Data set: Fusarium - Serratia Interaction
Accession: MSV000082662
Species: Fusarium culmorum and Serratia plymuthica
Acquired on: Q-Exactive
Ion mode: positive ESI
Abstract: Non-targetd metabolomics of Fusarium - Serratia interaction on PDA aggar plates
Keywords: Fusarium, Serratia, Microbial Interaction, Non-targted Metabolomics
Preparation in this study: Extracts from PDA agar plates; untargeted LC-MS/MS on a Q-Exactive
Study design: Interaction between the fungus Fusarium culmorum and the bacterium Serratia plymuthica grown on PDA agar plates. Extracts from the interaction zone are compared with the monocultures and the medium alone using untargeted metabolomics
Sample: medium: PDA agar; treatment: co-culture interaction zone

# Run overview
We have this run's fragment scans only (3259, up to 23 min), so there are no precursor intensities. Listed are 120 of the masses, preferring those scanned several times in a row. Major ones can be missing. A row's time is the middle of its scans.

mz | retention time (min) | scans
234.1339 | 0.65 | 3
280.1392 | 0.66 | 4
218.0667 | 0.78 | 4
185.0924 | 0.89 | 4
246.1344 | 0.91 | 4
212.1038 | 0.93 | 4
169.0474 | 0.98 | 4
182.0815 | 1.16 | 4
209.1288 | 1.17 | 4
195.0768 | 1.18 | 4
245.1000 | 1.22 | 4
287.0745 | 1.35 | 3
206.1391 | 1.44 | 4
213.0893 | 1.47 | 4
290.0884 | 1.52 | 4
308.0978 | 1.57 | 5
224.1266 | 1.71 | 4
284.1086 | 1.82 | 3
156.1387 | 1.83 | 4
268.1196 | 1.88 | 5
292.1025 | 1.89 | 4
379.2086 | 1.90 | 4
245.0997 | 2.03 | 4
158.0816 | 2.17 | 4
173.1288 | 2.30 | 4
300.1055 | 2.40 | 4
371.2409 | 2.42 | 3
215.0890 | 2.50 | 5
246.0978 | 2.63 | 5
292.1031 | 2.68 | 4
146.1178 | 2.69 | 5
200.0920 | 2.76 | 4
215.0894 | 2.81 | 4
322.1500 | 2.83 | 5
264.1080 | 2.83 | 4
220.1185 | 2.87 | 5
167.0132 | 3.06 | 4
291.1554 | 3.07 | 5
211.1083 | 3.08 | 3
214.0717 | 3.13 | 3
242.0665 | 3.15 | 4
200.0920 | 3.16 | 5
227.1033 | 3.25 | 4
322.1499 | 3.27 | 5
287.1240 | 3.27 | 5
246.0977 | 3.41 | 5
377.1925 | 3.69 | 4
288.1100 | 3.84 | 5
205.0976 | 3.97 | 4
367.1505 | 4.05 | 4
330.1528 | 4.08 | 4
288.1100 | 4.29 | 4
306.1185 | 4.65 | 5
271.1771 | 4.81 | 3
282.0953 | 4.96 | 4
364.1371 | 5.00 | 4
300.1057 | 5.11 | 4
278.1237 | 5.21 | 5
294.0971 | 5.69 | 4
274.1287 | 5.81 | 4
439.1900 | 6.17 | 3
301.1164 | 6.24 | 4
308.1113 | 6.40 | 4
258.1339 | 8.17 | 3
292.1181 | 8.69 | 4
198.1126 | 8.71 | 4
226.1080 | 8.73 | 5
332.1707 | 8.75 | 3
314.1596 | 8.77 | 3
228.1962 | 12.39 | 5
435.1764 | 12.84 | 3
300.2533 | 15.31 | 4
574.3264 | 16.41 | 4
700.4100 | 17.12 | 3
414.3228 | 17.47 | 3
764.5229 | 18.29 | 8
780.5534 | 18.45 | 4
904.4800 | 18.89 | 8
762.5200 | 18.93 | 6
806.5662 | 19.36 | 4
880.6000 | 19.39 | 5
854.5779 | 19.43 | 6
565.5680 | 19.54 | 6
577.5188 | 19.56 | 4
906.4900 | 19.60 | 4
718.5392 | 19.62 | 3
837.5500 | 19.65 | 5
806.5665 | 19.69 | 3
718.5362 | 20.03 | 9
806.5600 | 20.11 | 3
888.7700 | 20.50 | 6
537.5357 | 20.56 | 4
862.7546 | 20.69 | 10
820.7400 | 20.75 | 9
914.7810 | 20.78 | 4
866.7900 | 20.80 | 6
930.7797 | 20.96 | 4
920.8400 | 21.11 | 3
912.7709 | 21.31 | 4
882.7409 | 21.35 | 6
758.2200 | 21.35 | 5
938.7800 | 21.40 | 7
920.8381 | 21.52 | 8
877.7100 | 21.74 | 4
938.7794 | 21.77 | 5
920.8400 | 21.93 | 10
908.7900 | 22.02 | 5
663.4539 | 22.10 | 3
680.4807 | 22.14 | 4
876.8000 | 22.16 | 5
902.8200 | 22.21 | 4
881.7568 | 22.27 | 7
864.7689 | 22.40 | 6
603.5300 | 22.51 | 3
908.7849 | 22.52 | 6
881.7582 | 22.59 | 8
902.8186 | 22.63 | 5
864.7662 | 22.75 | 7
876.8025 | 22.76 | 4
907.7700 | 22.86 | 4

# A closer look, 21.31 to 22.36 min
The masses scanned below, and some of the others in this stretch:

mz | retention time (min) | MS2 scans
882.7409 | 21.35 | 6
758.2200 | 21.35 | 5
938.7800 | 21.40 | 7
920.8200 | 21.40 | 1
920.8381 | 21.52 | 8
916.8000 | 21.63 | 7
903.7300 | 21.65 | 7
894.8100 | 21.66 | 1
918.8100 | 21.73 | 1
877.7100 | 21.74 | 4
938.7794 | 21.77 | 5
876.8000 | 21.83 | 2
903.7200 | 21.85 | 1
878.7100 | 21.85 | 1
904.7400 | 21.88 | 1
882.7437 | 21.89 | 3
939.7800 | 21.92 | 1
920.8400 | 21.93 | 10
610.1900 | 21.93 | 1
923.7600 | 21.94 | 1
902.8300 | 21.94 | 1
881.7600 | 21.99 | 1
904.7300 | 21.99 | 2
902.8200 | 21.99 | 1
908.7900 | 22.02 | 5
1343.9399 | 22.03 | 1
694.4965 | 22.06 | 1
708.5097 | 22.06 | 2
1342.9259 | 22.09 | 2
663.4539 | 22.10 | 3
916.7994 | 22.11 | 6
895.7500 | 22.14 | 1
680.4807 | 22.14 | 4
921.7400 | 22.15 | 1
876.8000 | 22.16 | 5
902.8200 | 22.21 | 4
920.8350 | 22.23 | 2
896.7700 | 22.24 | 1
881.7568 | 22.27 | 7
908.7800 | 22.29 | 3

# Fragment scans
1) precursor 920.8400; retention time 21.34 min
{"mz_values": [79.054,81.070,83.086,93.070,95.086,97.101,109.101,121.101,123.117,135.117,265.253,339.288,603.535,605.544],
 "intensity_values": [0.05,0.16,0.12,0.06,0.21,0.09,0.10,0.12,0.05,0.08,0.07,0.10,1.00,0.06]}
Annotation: Low-mass fragments fit 135.117 C10H15+, 121.101 C9H13+, 109.101 C8H13+, 97.101 C7H13+, 95.086 C7H11+, 93.070 C7H9+, 83.086 C6H11+, 81.070 C6H9+.

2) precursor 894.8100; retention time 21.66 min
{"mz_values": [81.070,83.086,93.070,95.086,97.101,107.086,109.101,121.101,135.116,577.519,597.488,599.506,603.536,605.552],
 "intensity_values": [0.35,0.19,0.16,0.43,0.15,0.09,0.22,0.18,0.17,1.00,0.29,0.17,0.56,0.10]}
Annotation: Likely formula C55H104O7 ([M+NH4]+, ion C55H108NO7+). (p = 0.90). Likely class: Glycerolipids.
Peaks:
81.070: C6H9+
83.086: C6H11+
93.070: C7H9+
95.086: C7H11+
97.101: C7H13+
107.086: C8H11+
109.101: C8H13+
121.101: C9H13+
135.116: C10H15+
577.519: C37H69O4+
605.552: C39H73O4+

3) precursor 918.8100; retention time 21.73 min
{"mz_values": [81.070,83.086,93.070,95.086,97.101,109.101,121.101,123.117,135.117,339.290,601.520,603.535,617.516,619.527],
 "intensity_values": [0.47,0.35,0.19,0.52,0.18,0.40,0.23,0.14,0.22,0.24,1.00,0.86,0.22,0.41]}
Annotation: Best ion formula, uncertain: C57H108NO7+.
Peaks:
81.070: C6H9+
83.086: C6H11+
93.070: C7H9+
95.086: C7H11+
97.101: C7H13+
109.101: C8H13+
121.101: C9H13+
123.117: C9H15+
135.117: C10H15+
339.290: C21H39O3+
601.520: C39H69O4+
603.535: C39H71O4+
617.516: C39H69O5+
619.527: C39H71O5+

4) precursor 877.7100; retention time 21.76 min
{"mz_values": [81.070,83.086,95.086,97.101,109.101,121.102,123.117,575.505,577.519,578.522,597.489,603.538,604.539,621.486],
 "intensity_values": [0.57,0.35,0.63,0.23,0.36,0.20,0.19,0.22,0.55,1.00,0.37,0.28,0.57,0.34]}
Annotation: Low-mass fragments fit 123.117 C9H15+, 121.102 C9H13+, 109.101 C8H13+, 97.101 C7H13+, 95.086 C7H11+, 83.086 C6H11+, 81.070 C6H9+.

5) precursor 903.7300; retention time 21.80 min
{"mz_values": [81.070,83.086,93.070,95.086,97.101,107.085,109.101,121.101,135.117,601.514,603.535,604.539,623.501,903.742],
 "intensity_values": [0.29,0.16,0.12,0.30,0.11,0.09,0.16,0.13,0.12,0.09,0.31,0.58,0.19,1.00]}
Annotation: Best ion formula, uncertain: C57H98NaO6+.

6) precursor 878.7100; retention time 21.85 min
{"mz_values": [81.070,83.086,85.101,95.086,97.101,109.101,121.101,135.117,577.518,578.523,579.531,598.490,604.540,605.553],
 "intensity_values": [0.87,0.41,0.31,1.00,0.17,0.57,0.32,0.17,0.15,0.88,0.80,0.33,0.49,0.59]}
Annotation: Low-mass fragments fit 135.117 C10H15+, 121.101 C9H13+, 109.101 C8H13+, 97.101 C7H13+, 95.086 C7H11+, 85.101 C6H13+, 83.086 C6H11+, 81.070 C6H9+.

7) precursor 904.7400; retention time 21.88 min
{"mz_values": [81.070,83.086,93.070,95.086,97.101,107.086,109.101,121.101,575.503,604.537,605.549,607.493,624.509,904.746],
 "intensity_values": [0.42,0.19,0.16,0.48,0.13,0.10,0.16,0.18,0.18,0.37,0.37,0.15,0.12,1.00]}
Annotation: Likely formula C58H94O6 ([M+NH4]+, ion C58H98NO6+). (p = 0.83). Likely class: Glycerolipids.
Peaks:
81.070: C6H9+
83.086: C6H11+
93.070: C7H9+
95.086: C7H11+
97.101: C7H13+
107.086: C8H11+
109.101: C8H13+
121.101: C9H13+
575.503: C37H67O4+
605.549: C39H73O4+
607.493: C37H67O6+
624.509: C41H68O4+•
904.746: precursor

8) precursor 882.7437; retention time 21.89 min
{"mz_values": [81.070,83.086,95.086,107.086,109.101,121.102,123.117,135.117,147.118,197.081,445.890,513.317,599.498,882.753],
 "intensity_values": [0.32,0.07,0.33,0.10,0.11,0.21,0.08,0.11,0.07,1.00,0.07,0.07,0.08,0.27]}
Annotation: Low-mass fragments fit 147.118 C11H15+, 135.117 C10H15+, 123.117 C9H15+, 121.102 C9H13+, 109.101 C8H13+, 107.086 C8H11+, 95.086 C7H11+, 83.086 C6H11+, 81.070 C6H9+.

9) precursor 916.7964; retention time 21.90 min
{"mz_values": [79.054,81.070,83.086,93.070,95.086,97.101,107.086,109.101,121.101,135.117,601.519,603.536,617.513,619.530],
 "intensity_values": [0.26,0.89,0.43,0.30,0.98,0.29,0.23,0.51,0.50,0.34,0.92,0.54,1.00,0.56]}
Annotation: Best ion formula, uncertain: C57H106NO7+.
Peaks:
79.054: C6H7+
81.070: C6H9+
83.086: C6H11+
93.070: C7H9+
95.086: C7H11+
97.101: C7H13+
107.086: C8H11+
109.101: C8H13+
121.101: C9H13+
135.117: C10H15+
601.519: C39H69O4+
603.536: C39H71O4+
617.513: C39H69O5+
619.530: C39H71O5+

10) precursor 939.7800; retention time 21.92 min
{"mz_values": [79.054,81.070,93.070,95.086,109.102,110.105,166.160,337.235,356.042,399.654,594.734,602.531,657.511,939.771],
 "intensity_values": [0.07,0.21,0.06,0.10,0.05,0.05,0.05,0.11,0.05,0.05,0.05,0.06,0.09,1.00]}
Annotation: Low-mass fragments fit 166.160 C11H20N+, 109.102 C8H13+, 95.086 C7H11+, 93.070 C7H9+, 81.070 C6H9+, 79.054 C6H7+.

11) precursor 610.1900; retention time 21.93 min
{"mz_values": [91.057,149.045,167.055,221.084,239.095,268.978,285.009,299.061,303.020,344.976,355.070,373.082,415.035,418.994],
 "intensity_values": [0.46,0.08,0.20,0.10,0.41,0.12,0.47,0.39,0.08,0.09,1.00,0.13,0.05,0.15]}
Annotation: Reads as siloxane background ion. (p = 0.95)

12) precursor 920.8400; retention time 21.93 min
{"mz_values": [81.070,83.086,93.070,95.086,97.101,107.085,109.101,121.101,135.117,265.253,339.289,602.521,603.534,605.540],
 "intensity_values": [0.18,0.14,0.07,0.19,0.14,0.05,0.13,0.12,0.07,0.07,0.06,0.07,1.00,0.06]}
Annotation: Low-mass fragments fit 135.117 C10H15+, 121.101 C9H13+, 109.101 C8H13+, 107.085 C8H11+, 97.101 C7H13+, 95.086 C7H11+, 93.070 C7H9+, 83.086 C6H11+, 81.070 C6H9+.

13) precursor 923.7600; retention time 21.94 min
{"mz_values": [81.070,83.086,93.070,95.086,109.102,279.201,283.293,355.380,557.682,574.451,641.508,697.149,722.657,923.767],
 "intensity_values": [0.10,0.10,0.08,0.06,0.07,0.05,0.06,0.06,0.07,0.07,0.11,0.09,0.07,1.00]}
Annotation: Best ion formula, uncertain: C57H102NaO7+.

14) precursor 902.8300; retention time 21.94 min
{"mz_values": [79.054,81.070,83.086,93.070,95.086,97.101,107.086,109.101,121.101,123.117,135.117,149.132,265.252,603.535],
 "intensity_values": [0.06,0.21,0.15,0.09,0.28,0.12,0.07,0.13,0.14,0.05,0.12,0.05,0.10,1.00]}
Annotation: Low-mass fragments fit 149.132 C11H17+, 135.117 C10H15+, 121.101 C9H13+, 109.101 C8H13+, 107.086 C8H11+, 97.101 C7H13+, 95.086 C7H11+, 93.070 C7H9+, 83.086 C6H11+, 81.070 C6H9+, 79.054 C6H7+.

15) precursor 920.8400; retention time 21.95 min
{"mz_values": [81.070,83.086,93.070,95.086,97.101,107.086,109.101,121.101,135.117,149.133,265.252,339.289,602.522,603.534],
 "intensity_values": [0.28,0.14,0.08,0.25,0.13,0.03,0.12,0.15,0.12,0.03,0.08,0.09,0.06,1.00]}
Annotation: Low-mass fragments fit 135.117 C10H15+, 121.101 C9H13+, 109.101 C8H13+, 97.101 C7H13+, 95.086 C7H11+, 93.070 C7H9+, 83.086 C6H11+, 81.070 C6H9+.

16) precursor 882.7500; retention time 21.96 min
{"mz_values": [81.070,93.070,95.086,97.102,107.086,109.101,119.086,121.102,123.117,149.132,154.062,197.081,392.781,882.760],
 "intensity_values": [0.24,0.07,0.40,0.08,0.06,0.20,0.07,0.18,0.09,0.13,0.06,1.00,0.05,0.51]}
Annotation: Best ion formula, uncertain: C54H101NNaO6+. This ion alone may not settle the call. (p = 0.64).
Peaks:
81.070: C6H9+
93.070: C7H9+
95.086: C7H11+
97.102: C7H13+
107.086: C8H11+
109.101: C8H13+
119.086: C9H11+
121.102: C9H13+
123.117: C9H15+
149.132: C11H17+
154.062: C9H9NNa+
197.081: C10H13O4+
882.760: precursor

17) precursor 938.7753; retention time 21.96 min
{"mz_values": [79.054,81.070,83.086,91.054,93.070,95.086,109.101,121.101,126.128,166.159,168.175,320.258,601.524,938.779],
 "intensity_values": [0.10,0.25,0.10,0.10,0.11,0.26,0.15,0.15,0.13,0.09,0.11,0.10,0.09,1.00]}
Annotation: Best ion formula, uncertain: C57H105NNaO7+. This ion alone may not settle the call. (p = 0.56).
Peaks:
79.054: C6H7+
81.070: C6H9+
83.086: C6H11+
91.054: C7H7+
93.070: C7H9+
95.086: C7H11+
109.101: C8H13+
121.101: C9H13+
126.128: C8H16N+
166.159: C11H20N+
168.175: C11H22N+
938.779: precursor

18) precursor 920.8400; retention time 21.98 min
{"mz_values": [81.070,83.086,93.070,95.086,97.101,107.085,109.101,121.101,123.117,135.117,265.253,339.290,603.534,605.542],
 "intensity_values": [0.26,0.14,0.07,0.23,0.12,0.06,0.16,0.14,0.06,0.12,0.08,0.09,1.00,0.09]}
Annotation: Low-mass fragments fit 135.117 C10H15+, 123.117 C9H15+, 121.101 C9H13+, 109.101 C8H13+, 107.085 C8H11+, 97.101 C7H13+, 95.086 C7H11+, 93.070 C7H9+, 83.086 C6H11+, 81.070 C6H9+.

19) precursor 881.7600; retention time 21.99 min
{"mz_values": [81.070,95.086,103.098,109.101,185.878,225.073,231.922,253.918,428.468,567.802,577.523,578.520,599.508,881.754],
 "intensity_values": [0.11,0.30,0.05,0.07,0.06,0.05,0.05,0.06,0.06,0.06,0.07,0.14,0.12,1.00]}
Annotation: Likely formula C55H102O6 ([M+Na]+, ion C55H102NaO6+). This scan alone may not settle the call. (p = 0.84).
Peaks:
81.070: C6H9+
95.086: C7H11+
109.101: C8H13+
225.073: C9H14NaO5+
577.523: C37H69O4+
599.508: C39H67O4+
881.754: precursor

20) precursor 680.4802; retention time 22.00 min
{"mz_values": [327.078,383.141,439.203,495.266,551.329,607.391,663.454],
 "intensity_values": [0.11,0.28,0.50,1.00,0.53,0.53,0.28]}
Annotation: Likely Tris(2,4-di-tert-butylphenyl)phosphate, CC(C)(C)c1ccc(OP(=O)(Oc2ccc(C(C)(C)C)cc2C(C)(C)C)Oc2ccc(C(C)(C)C)cc2C(C)(C)C)c(C(C)(C)C)c1 (C42H63O4P, [M+NH4]+). (p = 0.84). Likely class: Organic phosphoric acids and derivatives.
Peaks:
327.078: C18H16O4P+
383.141: C22H24O4P+
439.203: C26H32O4P+
495.266: C30H40O4P+
551.329: C34H48O4P+
607.391: C38H56O4P+
663.454: C42H64O4P+
Possible structures for C42H63O4P [M+NH4]+ (probability):
84% Tris(2,4-di-tert-butylphenyl)phosphate, CC(C)(C)c1ccc(OP(=O)(Oc2ccc(C(C)(C)C)cc2C(C)(C)C)Oc2ccc(C(C)(C)C)cc2C(C)(C)C)c(C(C)(C)C)c1
16% none of these

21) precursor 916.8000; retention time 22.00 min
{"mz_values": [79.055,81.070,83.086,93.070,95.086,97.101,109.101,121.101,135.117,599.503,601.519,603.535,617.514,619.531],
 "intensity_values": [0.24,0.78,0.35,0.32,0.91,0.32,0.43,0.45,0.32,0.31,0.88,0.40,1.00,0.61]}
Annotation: Best ion formula, uncertain: C57H106NO7+.
Peaks:
79.055: C6H7+
81.070: C6H9+
83.086: C6H11+
93.070: C7H9+
95.086: C7H11+
97.101: C7H13+
109.101: C8H13+
121.101: C9H13+
135.117: C10H15+
599.503: C39H67O4+
601.519: C39H69O4+
603.535: C39H71O4+
617.514: C39H69O5+
619.531: C39H71O5+

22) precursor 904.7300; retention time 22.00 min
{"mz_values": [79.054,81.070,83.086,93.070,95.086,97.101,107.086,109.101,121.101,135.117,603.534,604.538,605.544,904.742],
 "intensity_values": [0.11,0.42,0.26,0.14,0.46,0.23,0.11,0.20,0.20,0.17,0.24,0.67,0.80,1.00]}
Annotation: Low-mass fragments fit 135.117 C10H15+, 121.101 C9H13+, 109.101 C8H13+, 107.086 C8H11+, 97.101 C7H13+, 95.086 C7H11+, 93.070 C7H9+, 83.086 C6H11+, 81.070 C6H9+, 79.054 C6H7+.

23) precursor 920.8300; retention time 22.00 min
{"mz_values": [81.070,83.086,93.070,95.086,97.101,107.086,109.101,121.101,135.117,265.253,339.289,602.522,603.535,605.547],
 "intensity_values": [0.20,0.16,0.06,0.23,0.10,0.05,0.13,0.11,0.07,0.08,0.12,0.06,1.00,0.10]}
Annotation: Likely formula C57H106O7 ([M+NH4]+, ion C57H110NO7+). (p = 0.80).
Peaks:
81.070: C6H9+
83.086: C6H11+
93.070: C7H9+
95.086: C7H11+
97.101: C7H13+
107.086: C8H11+
109.101: C8H13+
121.101: C9H13+
135.117: C10H15+
265.253: C18H33O+
339.289: C21H39O3+
603.535: C39H71O4+
605.547: C39H73O4+

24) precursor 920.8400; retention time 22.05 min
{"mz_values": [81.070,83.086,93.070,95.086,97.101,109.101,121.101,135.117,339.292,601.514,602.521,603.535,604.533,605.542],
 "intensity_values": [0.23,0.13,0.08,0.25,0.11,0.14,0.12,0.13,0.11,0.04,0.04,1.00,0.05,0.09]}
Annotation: Low-mass fragments fit 135.117 C10H15+, 121.101 C9H13+, 109.101 C8H13+, 97.101 C7H13+, 95.086 C7H11+, 93.070 C7H9+, 83.086 C6H11+, 81.070 C6H9+.

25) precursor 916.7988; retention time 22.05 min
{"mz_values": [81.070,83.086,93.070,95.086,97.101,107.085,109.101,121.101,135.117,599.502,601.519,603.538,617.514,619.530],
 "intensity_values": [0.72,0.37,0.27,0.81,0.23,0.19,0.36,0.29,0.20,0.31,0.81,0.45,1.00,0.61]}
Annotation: Best ion formula, uncertain: C57H106NO7+.
Peaks:
81.070: C6H9+
83.086: C6H11+
93.070: C7H9+
95.086: C7H11+
97.101: C7H13+
107.085: C8H11+
109.101: C8H13+
121.101: C9H13+
135.117: C10H15+
599.502: C39H67O4+
601.519: C39H69O4+
603.538: C39H71O4+
617.514: C39H69O5+
619.530: C39H71O5+

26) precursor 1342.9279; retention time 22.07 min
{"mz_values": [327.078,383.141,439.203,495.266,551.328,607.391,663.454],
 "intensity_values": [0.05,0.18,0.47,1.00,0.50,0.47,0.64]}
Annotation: Comes out with scan 20, and together they fit one molecule, C42H63O4P, as [M+NH4]+ there and [2M+NH4]+ here. So this ion is probably C84H130NO8P2+.

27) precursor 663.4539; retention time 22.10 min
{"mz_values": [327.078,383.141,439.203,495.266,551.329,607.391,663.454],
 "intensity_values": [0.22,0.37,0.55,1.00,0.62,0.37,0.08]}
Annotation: Comes out with scan 20, and the two masses fit one molecule, C42H63O4P, as [M+NH4]+ there and [M+H]+ here. Neutral formula C42H63O4P ([M+H]+); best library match Tris(2,4-di-tert-butylphenyl)phosphate, SMILES CC(C)(C)c1ccc(OP(=O)(Oc2ccc(C(C)(C)C)cc2C(C)(C)C)Oc2ccc(C(C)(C)C)cc2C(C)(C)C)c(C(C)(C)C)c1.
Peaks:
383.141: C22H24O4P+
439.203: C26H32O4P+
495.266: C30H40O4P+
551.329: C34H48O4P+
607.391: C38H56O4P+
663.454: precursor

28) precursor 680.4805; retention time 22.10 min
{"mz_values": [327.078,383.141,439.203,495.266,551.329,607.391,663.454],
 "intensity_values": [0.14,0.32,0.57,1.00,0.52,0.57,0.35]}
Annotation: Likely Tris(2,4-di-tert-butylphenyl)phosphate, CC(C)(C)c1ccc(OP(=O)(Oc2ccc(C(C)(C)C)cc2C(C)(C)C)Oc2ccc(C(C)(C)C)cc2C(C)(C)C)c(C(C)(C)C)c1 (C42H63O4P, [M+NH4]+). (p = 0.84). Likely class: Organic phosphoric acids and derivatives.
Peaks:
327.078: C18H16O4P+
383.141: C22H24O4P+
439.203: C26H32O4P+
495.266: C30H40O4P+
551.329: C34H48O4P+
607.391: C38H56O4P+
663.454: C42H64O4P+
Possible structures for C42H63O4P [M+NH4]+ (probability):
84% Tris(2,4-di-tert-butylphenyl)phosphate, CC(C)(C)c1ccc(OP(=O)(Oc2ccc(C(C)(C)C)cc2C(C)(C)C)Oc2ccc(C(C)(C)C)cc2C(C)(C)C)c(C(C)(C)C)c1
16% none of these

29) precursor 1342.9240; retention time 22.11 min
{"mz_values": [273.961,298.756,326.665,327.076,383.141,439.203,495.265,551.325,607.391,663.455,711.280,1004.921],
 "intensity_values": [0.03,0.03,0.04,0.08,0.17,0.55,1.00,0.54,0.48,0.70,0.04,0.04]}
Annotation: Appears at about the same time as scan 20, and the two masses fit one molecule, C42H63O4P, as [M+NH4]+ there and [2M+NH4]+ here. That would make the ion C84H130NO8P2+.
Peaks:
327.076: C11H21O7P2+

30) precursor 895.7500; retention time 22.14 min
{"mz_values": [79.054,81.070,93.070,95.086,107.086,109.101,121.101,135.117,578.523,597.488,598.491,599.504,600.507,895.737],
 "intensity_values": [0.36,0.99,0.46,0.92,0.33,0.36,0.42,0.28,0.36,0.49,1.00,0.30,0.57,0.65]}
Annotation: Low-mass fragments fit 135.117 C10H15+, 121.101 C9H13+, 109.101 C8H13+, 107.086 C8H11+, 95.086 C7H11+, 93.070 C7H9+, 81.070 C6H9+, 79.054 C6H7+. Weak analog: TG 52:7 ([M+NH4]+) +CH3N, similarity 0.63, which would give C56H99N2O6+.

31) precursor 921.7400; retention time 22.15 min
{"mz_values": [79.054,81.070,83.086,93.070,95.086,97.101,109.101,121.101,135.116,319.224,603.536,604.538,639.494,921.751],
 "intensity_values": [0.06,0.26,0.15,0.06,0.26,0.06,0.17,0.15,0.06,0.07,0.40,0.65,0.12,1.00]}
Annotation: Best ion formula, uncertain: C57H100NaO7+.

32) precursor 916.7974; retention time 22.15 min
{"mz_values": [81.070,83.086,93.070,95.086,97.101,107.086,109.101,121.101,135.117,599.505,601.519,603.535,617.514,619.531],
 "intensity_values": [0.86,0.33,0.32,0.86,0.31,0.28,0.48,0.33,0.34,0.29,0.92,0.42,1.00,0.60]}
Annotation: Best ion formula, uncertain: C57H106NO7+.
Peaks:
81.070: C6H9+
83.086: C6H11+
93.070: C7H9+
95.086: C7H11+
97.101: C7H13+
107.086: C8H11+
109.101: C8H13+
121.101: C9H13+
135.117: C10H15+
599.505: C39H67O4+
601.519: C39H69O4+
603.535: C39H71O4+
617.514: C39H69O5+
619.531: C39H71O5+

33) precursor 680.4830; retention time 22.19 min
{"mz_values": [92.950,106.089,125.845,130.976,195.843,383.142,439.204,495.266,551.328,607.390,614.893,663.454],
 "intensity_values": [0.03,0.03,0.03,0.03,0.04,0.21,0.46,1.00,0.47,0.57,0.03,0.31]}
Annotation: Likely Tris(2,4-di-tert-butylphenyl)phosphate, CC(C)(C)c1ccc(OP(=O)(Oc2ccc(C(C)(C)C)cc2C(C)(C)C)Oc2ccc(C(C)(C)C)cc2C(C)(C)C)c(C(C)(C)C)c1 (C42H63O4P, [M+NH4]+). (p = 0.83).
Peaks:
383.142: C22H24O4P+
439.204: C26H32O4P+
495.266: C30H40O4P+
551.328: C34H48O4P+
607.390: C38H56O4P+
663.454: C42H64O4P+
Possible structures for C42H63O4P [M+NH4]+ (probability):
83% Tris(2,4-di-tert-butylphenyl)phosphate, CC(C)(C)c1ccc(OP(=O)(Oc2ccc(C(C)(C)C)cc2C(C)(C)C)Oc2ccc(C(C)(C)C)cc2C(C)(C)C)c(C(C)(C)C)c1
17% none of these

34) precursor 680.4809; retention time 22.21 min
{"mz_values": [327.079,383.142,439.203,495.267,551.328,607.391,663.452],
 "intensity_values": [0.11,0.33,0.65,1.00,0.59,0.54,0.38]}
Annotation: Likely Tris(2,4-di-tert-butylphenyl)phosphate, CC(C)(C)c1ccc(OP(=O)(Oc2ccc(C(C)(C)C)cc2C(C)(C)C)Oc2ccc(C(C)(C)C)cc2C(C)(C)C)c(C(C)(C)C)c1 (C42H63O4P, [M+NH4]+). (p = 0.84).
Peaks:
383.142: C22H24O4P+
439.203: C26H32O4P+
495.267: C30H40O4P+
551.328: C34H48O4P+
607.391: C38H56O4P+
663.452: C42H64O4P+
Possible structures for C42H63O4P [M+NH4]+ (probability):
84% Tris(2,4-di-tert-butylphenyl)phosphate, CC(C)(C)c1ccc(OP(=O)(Oc2ccc(C(C)(C)C)cc2C(C)(C)C)Oc2ccc(C(C)(C)C)cc2C(C)(C)C)c(C(C)(C)C)c1
16% none of these

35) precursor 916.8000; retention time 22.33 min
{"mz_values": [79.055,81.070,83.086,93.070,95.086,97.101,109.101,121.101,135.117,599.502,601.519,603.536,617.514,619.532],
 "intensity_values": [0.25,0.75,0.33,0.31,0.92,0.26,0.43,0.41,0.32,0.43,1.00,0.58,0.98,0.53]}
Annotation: Best ion formula, uncertain: C57H106NO7+.
Peaks:
79.055: C6H7+
81.070: C6H9+
83.086: C6H11+
93.070: C7H9+
95.086: C7H11+
97.101: C7H13+
109.101: C8H13+
121.101: C9H13+
135.117: C10H15+
599.502: C39H67O4+
601.519: C39H69O4+
603.536: C39H71O4+
617.514: C39H69O5+
619.532: C39H71O5+

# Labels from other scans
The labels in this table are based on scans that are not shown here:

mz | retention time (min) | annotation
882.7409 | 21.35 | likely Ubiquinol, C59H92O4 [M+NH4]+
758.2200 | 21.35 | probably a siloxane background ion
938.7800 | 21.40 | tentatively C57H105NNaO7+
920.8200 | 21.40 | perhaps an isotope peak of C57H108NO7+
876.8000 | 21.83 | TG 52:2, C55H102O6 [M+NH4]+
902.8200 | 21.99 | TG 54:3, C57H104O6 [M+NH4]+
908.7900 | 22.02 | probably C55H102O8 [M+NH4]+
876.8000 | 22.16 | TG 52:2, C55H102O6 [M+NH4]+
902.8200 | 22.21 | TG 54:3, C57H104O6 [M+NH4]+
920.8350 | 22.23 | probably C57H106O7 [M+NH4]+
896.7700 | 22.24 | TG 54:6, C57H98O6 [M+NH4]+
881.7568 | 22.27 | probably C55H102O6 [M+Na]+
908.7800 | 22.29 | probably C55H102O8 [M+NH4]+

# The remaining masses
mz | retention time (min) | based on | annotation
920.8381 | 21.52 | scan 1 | no label
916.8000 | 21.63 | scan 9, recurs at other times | tentatively C57H106NO7+ (perhaps background, or a peak's tail)
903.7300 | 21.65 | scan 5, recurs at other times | perhaps an isotope peak of C57H98NaO6+ (perhaps background, or a peak's tail)
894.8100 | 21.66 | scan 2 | probably C55H104O7 [M+NH4]+
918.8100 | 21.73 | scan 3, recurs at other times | tentatively C57H108NO7+ (perhaps background, or a peak's tail)
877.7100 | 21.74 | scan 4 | no label
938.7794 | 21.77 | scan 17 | tentatively C57H105NNaO7+
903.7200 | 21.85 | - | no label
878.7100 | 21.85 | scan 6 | no label
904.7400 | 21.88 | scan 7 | probably C58H94O6 [M+NH4]+
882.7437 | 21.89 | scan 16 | tentatively C54H101NNaO6+
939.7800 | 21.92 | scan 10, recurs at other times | no label (perhaps background, or a peak's tail)
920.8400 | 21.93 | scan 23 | probably C57H106O7 [M+NH4]+
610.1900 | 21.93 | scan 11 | probably a siloxane background ion
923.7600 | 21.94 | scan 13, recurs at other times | perhaps an isotope peak of C57H102NaO7+ (perhaps background, or a peak's tail)
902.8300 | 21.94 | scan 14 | no label
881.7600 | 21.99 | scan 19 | probably C55H102O6 [M+Na]+
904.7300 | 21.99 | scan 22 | no label
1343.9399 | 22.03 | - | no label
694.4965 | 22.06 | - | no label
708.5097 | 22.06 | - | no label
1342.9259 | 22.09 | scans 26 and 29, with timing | probably [2M+NH4]+ of the molecule that gives 663.4539 (putatively Tris(2,4-di-tert-butylphenyl)phosphate), usually a lab contaminant
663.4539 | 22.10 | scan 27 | putatively Tris(2,4-di-tert-butylphenyl)phosphate, C42H63O4P [M+H]+, usually a lab contaminant
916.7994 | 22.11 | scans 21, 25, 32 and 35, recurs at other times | tentatively C57H106NO7+ (perhaps background, or a peak's tail)
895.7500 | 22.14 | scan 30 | no label
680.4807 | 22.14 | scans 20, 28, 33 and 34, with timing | probably [M+NH4]+ of the molecule that gives 663.4539 (putatively Tris(2,4-di-tert-butylphenyl)phosphate), usually a lab contaminant
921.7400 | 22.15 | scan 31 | perhaps an isotope peak of C57H100NaO7+

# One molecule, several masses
- At 22.10 min, 3 masses probably come from one molecule, putatively Tris(2,4-di-tert-butylphenyl)phosphate (C42H63O4P), usually a lab contaminant: 663.4539 [M+H]+, 680.4807 [M+NH4]+ and 1342.9259 [2M+NH4]+.